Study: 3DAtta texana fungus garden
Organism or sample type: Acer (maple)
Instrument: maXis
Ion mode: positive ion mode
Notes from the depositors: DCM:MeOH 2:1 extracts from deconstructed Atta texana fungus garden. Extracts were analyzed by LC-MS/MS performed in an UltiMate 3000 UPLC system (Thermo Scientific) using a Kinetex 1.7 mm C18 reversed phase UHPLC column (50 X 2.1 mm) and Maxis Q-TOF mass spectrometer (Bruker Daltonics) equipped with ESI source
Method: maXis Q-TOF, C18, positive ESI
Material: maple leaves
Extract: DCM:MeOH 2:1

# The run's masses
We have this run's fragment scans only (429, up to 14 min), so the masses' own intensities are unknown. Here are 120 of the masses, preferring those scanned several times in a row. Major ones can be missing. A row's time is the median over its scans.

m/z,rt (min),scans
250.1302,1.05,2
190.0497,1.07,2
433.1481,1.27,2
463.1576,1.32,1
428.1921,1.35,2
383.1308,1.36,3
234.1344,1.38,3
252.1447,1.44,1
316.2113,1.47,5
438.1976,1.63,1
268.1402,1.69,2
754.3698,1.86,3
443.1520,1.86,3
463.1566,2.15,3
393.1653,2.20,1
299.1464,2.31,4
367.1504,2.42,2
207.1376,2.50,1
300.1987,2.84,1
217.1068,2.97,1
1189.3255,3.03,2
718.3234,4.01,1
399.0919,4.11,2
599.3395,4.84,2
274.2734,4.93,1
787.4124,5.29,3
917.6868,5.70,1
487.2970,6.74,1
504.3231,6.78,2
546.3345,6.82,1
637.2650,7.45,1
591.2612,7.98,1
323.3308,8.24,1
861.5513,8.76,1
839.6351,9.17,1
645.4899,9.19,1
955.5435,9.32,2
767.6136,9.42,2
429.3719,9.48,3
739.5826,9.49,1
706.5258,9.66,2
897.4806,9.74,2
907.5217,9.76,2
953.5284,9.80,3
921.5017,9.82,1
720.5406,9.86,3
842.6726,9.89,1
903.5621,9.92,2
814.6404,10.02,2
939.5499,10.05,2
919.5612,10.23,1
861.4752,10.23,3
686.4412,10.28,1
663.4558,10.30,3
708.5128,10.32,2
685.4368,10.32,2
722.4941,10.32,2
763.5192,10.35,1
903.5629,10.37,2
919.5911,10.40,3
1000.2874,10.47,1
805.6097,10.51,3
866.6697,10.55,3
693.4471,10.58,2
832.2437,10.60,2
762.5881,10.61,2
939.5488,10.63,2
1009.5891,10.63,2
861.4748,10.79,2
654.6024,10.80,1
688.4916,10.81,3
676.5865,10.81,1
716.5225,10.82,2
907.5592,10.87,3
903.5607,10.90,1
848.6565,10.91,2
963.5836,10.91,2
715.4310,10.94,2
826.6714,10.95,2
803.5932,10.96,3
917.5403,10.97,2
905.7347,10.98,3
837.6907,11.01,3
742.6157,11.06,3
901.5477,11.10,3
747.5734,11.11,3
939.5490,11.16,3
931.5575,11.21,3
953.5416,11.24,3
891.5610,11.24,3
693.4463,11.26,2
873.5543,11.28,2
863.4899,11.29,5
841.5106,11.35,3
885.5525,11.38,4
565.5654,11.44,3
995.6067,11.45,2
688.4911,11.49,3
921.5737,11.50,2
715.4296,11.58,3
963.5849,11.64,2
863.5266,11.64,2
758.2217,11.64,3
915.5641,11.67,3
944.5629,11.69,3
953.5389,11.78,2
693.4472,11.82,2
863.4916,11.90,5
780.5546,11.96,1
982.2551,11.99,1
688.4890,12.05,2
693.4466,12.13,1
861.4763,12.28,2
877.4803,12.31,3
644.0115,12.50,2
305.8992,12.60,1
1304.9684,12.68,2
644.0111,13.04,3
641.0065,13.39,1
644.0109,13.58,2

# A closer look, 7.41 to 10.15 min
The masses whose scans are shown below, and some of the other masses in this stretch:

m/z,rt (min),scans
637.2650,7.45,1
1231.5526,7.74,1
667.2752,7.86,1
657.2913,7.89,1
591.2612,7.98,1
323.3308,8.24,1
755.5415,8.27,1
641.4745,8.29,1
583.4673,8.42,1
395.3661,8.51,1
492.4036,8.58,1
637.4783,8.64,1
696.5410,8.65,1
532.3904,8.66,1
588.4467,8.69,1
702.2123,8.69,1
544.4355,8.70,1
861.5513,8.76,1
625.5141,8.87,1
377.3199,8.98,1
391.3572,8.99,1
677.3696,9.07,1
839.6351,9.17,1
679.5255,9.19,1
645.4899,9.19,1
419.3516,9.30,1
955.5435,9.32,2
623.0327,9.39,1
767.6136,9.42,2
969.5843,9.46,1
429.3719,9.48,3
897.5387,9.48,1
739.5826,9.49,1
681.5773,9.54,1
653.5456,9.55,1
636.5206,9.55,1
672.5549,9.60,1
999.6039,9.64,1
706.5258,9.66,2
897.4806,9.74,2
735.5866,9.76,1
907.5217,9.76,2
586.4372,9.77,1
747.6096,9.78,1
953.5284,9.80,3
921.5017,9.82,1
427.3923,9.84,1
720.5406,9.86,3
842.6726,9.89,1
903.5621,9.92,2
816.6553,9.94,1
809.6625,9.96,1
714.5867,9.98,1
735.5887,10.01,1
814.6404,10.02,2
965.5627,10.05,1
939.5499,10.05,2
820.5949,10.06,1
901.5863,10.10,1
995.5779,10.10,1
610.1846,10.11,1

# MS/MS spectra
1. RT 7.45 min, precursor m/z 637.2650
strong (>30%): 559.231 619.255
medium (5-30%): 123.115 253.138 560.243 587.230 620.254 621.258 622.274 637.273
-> Ion formula probably C36H37N4O7+.
Candidates for C36H36N4O7 [M+H]+, with the chance of each:
13% COCCC1=Cc2nc1ccc1[nH]c(cc1CCOC)c1nc(ccc3[nH]c2cc3CCOC)-c2ccc(C(=O)O)c(C(=O)OC)c2-1
4% C=CC1=C(C)c2cc3nc(cc4[nH]c(cc5[nH]c(cc1n2)c(CO)c5CCC(=O)O)c(CCC(=O)O)c4C)C(COC(C)=O)=C3C=C (in silico)
83% something else
Assigned peaks:
253.138: C9H21N2O6+
587.230: C35H31N4O5+
619.255: C36H35N4O6+

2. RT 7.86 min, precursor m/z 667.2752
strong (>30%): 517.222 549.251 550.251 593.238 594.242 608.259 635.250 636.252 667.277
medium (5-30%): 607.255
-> Likely formula C37H38N4O8 ([M+H]+, ion C37H39N4O8+). Class: Tetrapyrroles and derivatives.
Assigned peaks:
549.251: C33H33N4O4+
593.238: C34H33N4O6+
607.255: C35H35N4O6+
608.259: C35H36N4O6+•
635.250: C36H35N4O7+
667.277: C37H39N4O8+ (precursor)

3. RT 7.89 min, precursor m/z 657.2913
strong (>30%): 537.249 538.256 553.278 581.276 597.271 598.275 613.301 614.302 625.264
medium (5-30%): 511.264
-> Mass differences fit CH4O to 625.264, CO2 to 613.301, C2H4O2 to 597.271. No formula scored well. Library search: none.

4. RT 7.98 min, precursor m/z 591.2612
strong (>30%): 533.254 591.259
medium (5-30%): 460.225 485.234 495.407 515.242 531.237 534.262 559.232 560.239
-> Mass differences fit CH4O to 559.232. No formula scored well. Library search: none.

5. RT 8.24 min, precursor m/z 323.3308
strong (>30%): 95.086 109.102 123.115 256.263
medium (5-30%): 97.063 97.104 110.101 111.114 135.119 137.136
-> Tentatively the lipid FOH 22:2 (C22H42O, [M+H]+). Much of the strong signal is not assigned to this ion.

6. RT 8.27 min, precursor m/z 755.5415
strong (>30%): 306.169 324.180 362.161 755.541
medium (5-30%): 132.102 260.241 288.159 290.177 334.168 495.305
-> Fragments with one fitting formula: 132.102 C6H14NO2+. No formula scored well. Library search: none.

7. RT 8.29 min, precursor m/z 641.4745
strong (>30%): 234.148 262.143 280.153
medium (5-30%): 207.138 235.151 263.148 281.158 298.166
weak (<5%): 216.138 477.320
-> Ion formula probably C35H65N2O8+.
Assigned peaks:
207.138: C13H19O2+
216.138: C14H18NO+
234.148: C14H20NO2+
262.143: C15H20NO3+
280.153: C15H22NO4+
298.166: C15H24NO5+

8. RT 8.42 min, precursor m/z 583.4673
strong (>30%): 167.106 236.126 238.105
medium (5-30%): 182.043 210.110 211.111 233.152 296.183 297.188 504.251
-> No formula scored well. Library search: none.

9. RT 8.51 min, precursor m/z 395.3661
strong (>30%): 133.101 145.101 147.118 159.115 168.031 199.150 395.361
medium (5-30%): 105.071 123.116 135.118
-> Fragments with one fitting formula: 145.101 C11H13+, 133.101 C10H13+, 123.116 C9H15+. No formula scored well. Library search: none.

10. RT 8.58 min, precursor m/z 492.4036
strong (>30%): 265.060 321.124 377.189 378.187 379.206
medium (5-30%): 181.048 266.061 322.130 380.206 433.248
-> No formula scored well. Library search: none.

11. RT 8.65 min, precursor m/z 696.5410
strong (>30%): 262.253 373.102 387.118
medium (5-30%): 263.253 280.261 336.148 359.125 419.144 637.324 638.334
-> Likely formula C40H73NO8 ([M+H]+, ion C40H74NO8+).

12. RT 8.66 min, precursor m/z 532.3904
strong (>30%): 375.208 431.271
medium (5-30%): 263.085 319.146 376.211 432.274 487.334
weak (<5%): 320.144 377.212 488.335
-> The ion is C32H55NO3P+. Class: Benzene and substituted derivatives.
Assigned peaks:
319.146: C18H24O3P+
375.208: C22H32O3P+
431.271: C26H40O3P+
487.334: C30H48O3P+

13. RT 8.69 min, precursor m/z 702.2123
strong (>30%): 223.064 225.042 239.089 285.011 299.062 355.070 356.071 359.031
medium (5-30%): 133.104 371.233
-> No formula scored well. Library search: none.

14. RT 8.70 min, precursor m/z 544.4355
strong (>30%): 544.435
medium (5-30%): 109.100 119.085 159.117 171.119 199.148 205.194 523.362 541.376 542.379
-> Fragments with one fitting formula: 159.117 C12H15+, 119.085 C9H11+. No formula scored well. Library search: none.

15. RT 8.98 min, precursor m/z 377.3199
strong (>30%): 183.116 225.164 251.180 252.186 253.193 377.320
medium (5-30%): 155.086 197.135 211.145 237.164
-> Ion formula probably C28H41+.
Candidates, with the chance of each:
8% CC(C)C(C)C=CC(C)C1CC=C2C3=C(CCC21C)C1(C)CCC(O)CC1=CC3 as [M+H-H2O]+
7% CC(C)C(C)C=CC(C)C1CCC2C3=CC=C4C=CCCC4(C)C3=CCC21C as [M+H]+
85% something else
Assigned peaks:
155.086: C12H11+
183.116: C14H15+
225.164: C17H21+
237.164: C18H21+
251.180: C19H23+
252.186: C19H24+•
377.320: C28H41+ (precursor)

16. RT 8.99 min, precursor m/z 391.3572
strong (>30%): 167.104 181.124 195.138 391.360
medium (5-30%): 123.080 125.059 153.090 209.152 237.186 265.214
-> No formula scored well. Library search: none.

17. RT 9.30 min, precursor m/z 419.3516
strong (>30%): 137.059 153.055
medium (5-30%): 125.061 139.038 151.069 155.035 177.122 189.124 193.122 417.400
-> The ion is C27H47O3+.
Assigned peaks:
137.059: C8H9O2+
153.055: C8H9O3+
193.122: C12H17O2+

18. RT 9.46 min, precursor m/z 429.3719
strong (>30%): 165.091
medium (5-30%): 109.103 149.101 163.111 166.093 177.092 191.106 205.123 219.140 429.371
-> The ion is C29H49O2+.
Assigned peaks:
163.111: C11H15O+
165.091: C10H13O2+
191.106: C12H15O2+
205.123: C13H17O2+
429.371: C29H49O2+ (precursor)

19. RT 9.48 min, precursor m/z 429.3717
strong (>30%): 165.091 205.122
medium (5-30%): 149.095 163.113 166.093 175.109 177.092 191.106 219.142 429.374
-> The ion is C29H49O2+.
Assigned peaks:
149.095: C10H13O+
165.091: C10H13O2+
177.092: C11H13O2+
191.106: C12H15O2+
205.122: C13H17O2+
429.374: C29H49O2+ (precursor)

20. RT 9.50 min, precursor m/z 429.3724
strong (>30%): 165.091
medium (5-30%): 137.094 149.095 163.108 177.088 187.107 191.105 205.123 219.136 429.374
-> The ion is C29H49O2+. A better scan would help confirm this.
Assigned peaks:
149.095: C10H13O+
165.091: C10H13O2+
205.123: C13H17O2+
429.374: C29H49O2+ (precursor)

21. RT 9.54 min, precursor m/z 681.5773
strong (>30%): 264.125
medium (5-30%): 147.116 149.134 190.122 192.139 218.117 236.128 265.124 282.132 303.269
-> Fragments with one fitting formula: 147.116 C11H15+. No formula scored well. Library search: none.

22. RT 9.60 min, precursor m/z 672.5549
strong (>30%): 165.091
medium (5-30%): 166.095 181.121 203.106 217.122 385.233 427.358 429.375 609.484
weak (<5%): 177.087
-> Ion formula probably C42H74NO5+. A better scan would help confirm this.
Assigned peaks:
165.091: C10H13O2+
181.121: C11H17O2+
203.106: C13H15O2+
217.122: C14H17O2+
427.358: C29H47O2+
609.484: C40H65O4+

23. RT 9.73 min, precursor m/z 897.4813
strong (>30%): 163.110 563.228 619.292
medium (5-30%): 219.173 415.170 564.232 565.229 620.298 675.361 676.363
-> Ion formula probably C53H69O12+.
Candidates for C53H68O12 [M+H]+, with the chance of each:
14% CC(C)(C)c1cc(CCC(=O)OCC(COC(=O)CCc2ccc(O)cc2)(COC(=O)CCc2ccc(O)cc2)COC(=O)CCc2cc(C(C)(C)C)c(O)c(C(C)(C)C)c2)ccc1O (in silico)
86% something else
Assigned peaks:
219.173: C15H23O+
415.170: C30H23O2+
563.228: C32H35O9+
565.229: C28H37O12+
619.292: C36H43O9+
620.298: C36H44O9+•

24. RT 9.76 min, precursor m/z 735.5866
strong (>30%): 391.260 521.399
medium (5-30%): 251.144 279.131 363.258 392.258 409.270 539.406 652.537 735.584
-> Ion formula probably C43H79N2O7+.
Assigned peaks:
251.144: C18H19O+
392.258: C26H34NO2+
409.270: C22H37N2O5+
539.406: C30H55N2O6+
652.537: C38H72N2O6+•
735.584: C43H79N2O7+ (precursor)

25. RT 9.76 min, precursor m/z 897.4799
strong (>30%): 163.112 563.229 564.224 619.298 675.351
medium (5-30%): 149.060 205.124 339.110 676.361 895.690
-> Fragments with one fitting formula: 163.112 C11H15O+. No formula scored well. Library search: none.

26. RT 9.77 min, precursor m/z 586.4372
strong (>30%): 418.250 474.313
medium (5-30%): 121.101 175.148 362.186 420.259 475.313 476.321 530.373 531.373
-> Mass differences fit C4H8 to 530.373. Fragments with one fitting formula: 121.101 C9H13+. No formula scored well. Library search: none.

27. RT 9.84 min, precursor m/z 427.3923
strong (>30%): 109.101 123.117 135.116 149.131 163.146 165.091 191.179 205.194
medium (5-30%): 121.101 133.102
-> Likely formula C30H50O ([M+H]+, ion C30H51O+). Class: Prenol lipids.
Assigned peaks:
109.101: C8H13+
121.101: C9H13+
123.117: C9H15+
133.102: C10H13+
135.116: C10H15+
191.179: C14H23+
205.194: C15H25+

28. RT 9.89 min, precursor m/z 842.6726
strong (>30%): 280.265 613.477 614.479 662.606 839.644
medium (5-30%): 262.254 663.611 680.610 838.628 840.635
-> The ion is C48H92NO10+.

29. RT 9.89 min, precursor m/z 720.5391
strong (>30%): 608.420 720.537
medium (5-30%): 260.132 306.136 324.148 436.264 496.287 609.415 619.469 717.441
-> No formula scored well. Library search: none.

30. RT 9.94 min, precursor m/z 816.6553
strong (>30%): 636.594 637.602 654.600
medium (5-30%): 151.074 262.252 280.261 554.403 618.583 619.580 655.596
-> Tentatively the lipid HexCer 40:1;O4 (C46H89NO10, [M+H]+).
Assigned peaks:
262.252: C18H32N+
280.261: C18H34NO+
618.583: C40H76NO3+
619.580: C44H75O+
636.594: C40H78NO4+
654.600: C40H80NO5+

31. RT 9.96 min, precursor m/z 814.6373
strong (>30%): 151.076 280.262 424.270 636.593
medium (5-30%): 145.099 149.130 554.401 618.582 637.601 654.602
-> No formula scored well. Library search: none.

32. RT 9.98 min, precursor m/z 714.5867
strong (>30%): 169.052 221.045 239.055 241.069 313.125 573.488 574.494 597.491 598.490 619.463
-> No formula scored well. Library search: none.

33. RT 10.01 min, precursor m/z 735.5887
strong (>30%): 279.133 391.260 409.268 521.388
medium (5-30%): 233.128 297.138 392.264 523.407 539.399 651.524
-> Ion formula probably C43H79N2O7+.
Assigned peaks:
233.128: C13H17N2O2+
279.133: C14H19N2O4+
391.260: C22H35N2O4+
409.268: C22H37N2O5+
523.407: C30H55N2O5+
651.524: C42H69NO4+•

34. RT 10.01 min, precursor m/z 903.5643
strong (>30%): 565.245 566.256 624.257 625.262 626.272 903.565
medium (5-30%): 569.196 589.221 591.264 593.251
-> Ion formula probably C55H75N4O7+. Class: Tetrapyrroles and derivatives.
Candidates for C55H74N4O7 [M+H]+, with the chance of each:
9% C=Cc1c(C)c2cc3nc(c4c5nc(cc6[nH]c(cc1[nH]2)c(C)c6CC)C(C)=C5C(=O)OC4(O)C(=O)OC)C(CCC(=O)OCC=C(C)CCCC(C)CCCC(C)CCCC(C)C)C3C
3% C=Cc1c(C)c2cc3nc(c4c5nc(cc6[nH]c(cc1[nH]2)c(C)c6CC)C(C)=C5C1(O)OOC41C(=O)OC)C(CCC(=O)OCC=C(C)CCCC(C)CCCC(C)CCCC(C)C)C3C
88% something else
Assigned peaks:
565.245: C33H33N4O5+
566.256: C35H36NO6+
589.221: C37H33O7+
591.264: C37H37NO6+•
593.251: C37H37O7+
624.257: C35H36N4O7+•
625.262: C35H37N4O7+
626.272: C35H38N4O7+•
903.565: C55H75N4O7+ (precursor)

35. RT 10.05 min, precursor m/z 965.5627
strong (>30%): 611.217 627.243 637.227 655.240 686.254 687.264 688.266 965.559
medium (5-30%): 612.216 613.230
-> No formula scored well. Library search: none.

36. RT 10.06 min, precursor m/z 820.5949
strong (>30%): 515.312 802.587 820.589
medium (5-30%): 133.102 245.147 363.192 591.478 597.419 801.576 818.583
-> Mass differences fit H2O to 802.587. No formula scored well. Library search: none.

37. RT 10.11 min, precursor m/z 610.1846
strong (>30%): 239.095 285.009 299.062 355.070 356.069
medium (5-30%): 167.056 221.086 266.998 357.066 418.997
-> Reads as siloxane background ion.

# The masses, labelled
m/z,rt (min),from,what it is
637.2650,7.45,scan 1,tentatively C36H37N4O7+
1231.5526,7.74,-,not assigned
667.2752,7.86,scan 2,probably C37H38N4O8 [M+H]+
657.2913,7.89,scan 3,not assigned
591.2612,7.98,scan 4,not assigned
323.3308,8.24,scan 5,"tentatively FOH 22:2, C22H42O [M+H]+ (the spectrum may be mixed)"
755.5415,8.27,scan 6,not assigned
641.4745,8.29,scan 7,tentatively C35H65N2O8+
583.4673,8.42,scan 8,not assigned
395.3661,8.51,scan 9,not assigned
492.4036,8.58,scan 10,not assigned
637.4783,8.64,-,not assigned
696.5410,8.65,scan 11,probably C40H73NO8 [M+H]+
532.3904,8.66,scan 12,C32H55NO3P+
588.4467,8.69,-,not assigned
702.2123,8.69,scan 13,not assigned
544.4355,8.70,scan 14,not assigned
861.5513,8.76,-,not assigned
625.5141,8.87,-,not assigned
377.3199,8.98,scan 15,tentatively C28H41+
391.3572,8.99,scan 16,not assigned
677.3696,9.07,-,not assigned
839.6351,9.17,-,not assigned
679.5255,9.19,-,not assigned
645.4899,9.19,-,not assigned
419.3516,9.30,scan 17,C27H47O3+
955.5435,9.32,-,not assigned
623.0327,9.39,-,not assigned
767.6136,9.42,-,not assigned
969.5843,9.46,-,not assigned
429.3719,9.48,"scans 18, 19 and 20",C29H49O2+
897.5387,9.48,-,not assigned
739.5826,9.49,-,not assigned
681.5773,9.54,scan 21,not assigned
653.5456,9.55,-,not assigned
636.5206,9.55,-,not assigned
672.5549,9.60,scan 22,tentatively C42H74NO5+
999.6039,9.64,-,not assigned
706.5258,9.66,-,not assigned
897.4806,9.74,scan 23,tentatively C53H69O12+
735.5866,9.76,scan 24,tentatively C43H79N2O7+
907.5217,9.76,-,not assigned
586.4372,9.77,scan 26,not assigned
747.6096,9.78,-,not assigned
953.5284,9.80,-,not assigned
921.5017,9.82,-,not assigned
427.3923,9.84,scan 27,probably C30H50O [M+H]+
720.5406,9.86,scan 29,not assigned
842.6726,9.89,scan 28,probably C48H92NO10+
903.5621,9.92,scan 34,tentatively C55H75N4O7+
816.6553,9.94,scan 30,"tentatively HexCer 40:1;O4, C46H89NO10 [M+H]+"
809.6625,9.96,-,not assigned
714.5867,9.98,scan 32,not assigned
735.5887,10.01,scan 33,tentatively C43H79N2O7+
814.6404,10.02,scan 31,not assigned
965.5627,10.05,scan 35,not assigned
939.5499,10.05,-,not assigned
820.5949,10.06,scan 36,not assigned
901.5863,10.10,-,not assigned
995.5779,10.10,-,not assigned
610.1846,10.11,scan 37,probably a siloxane background ion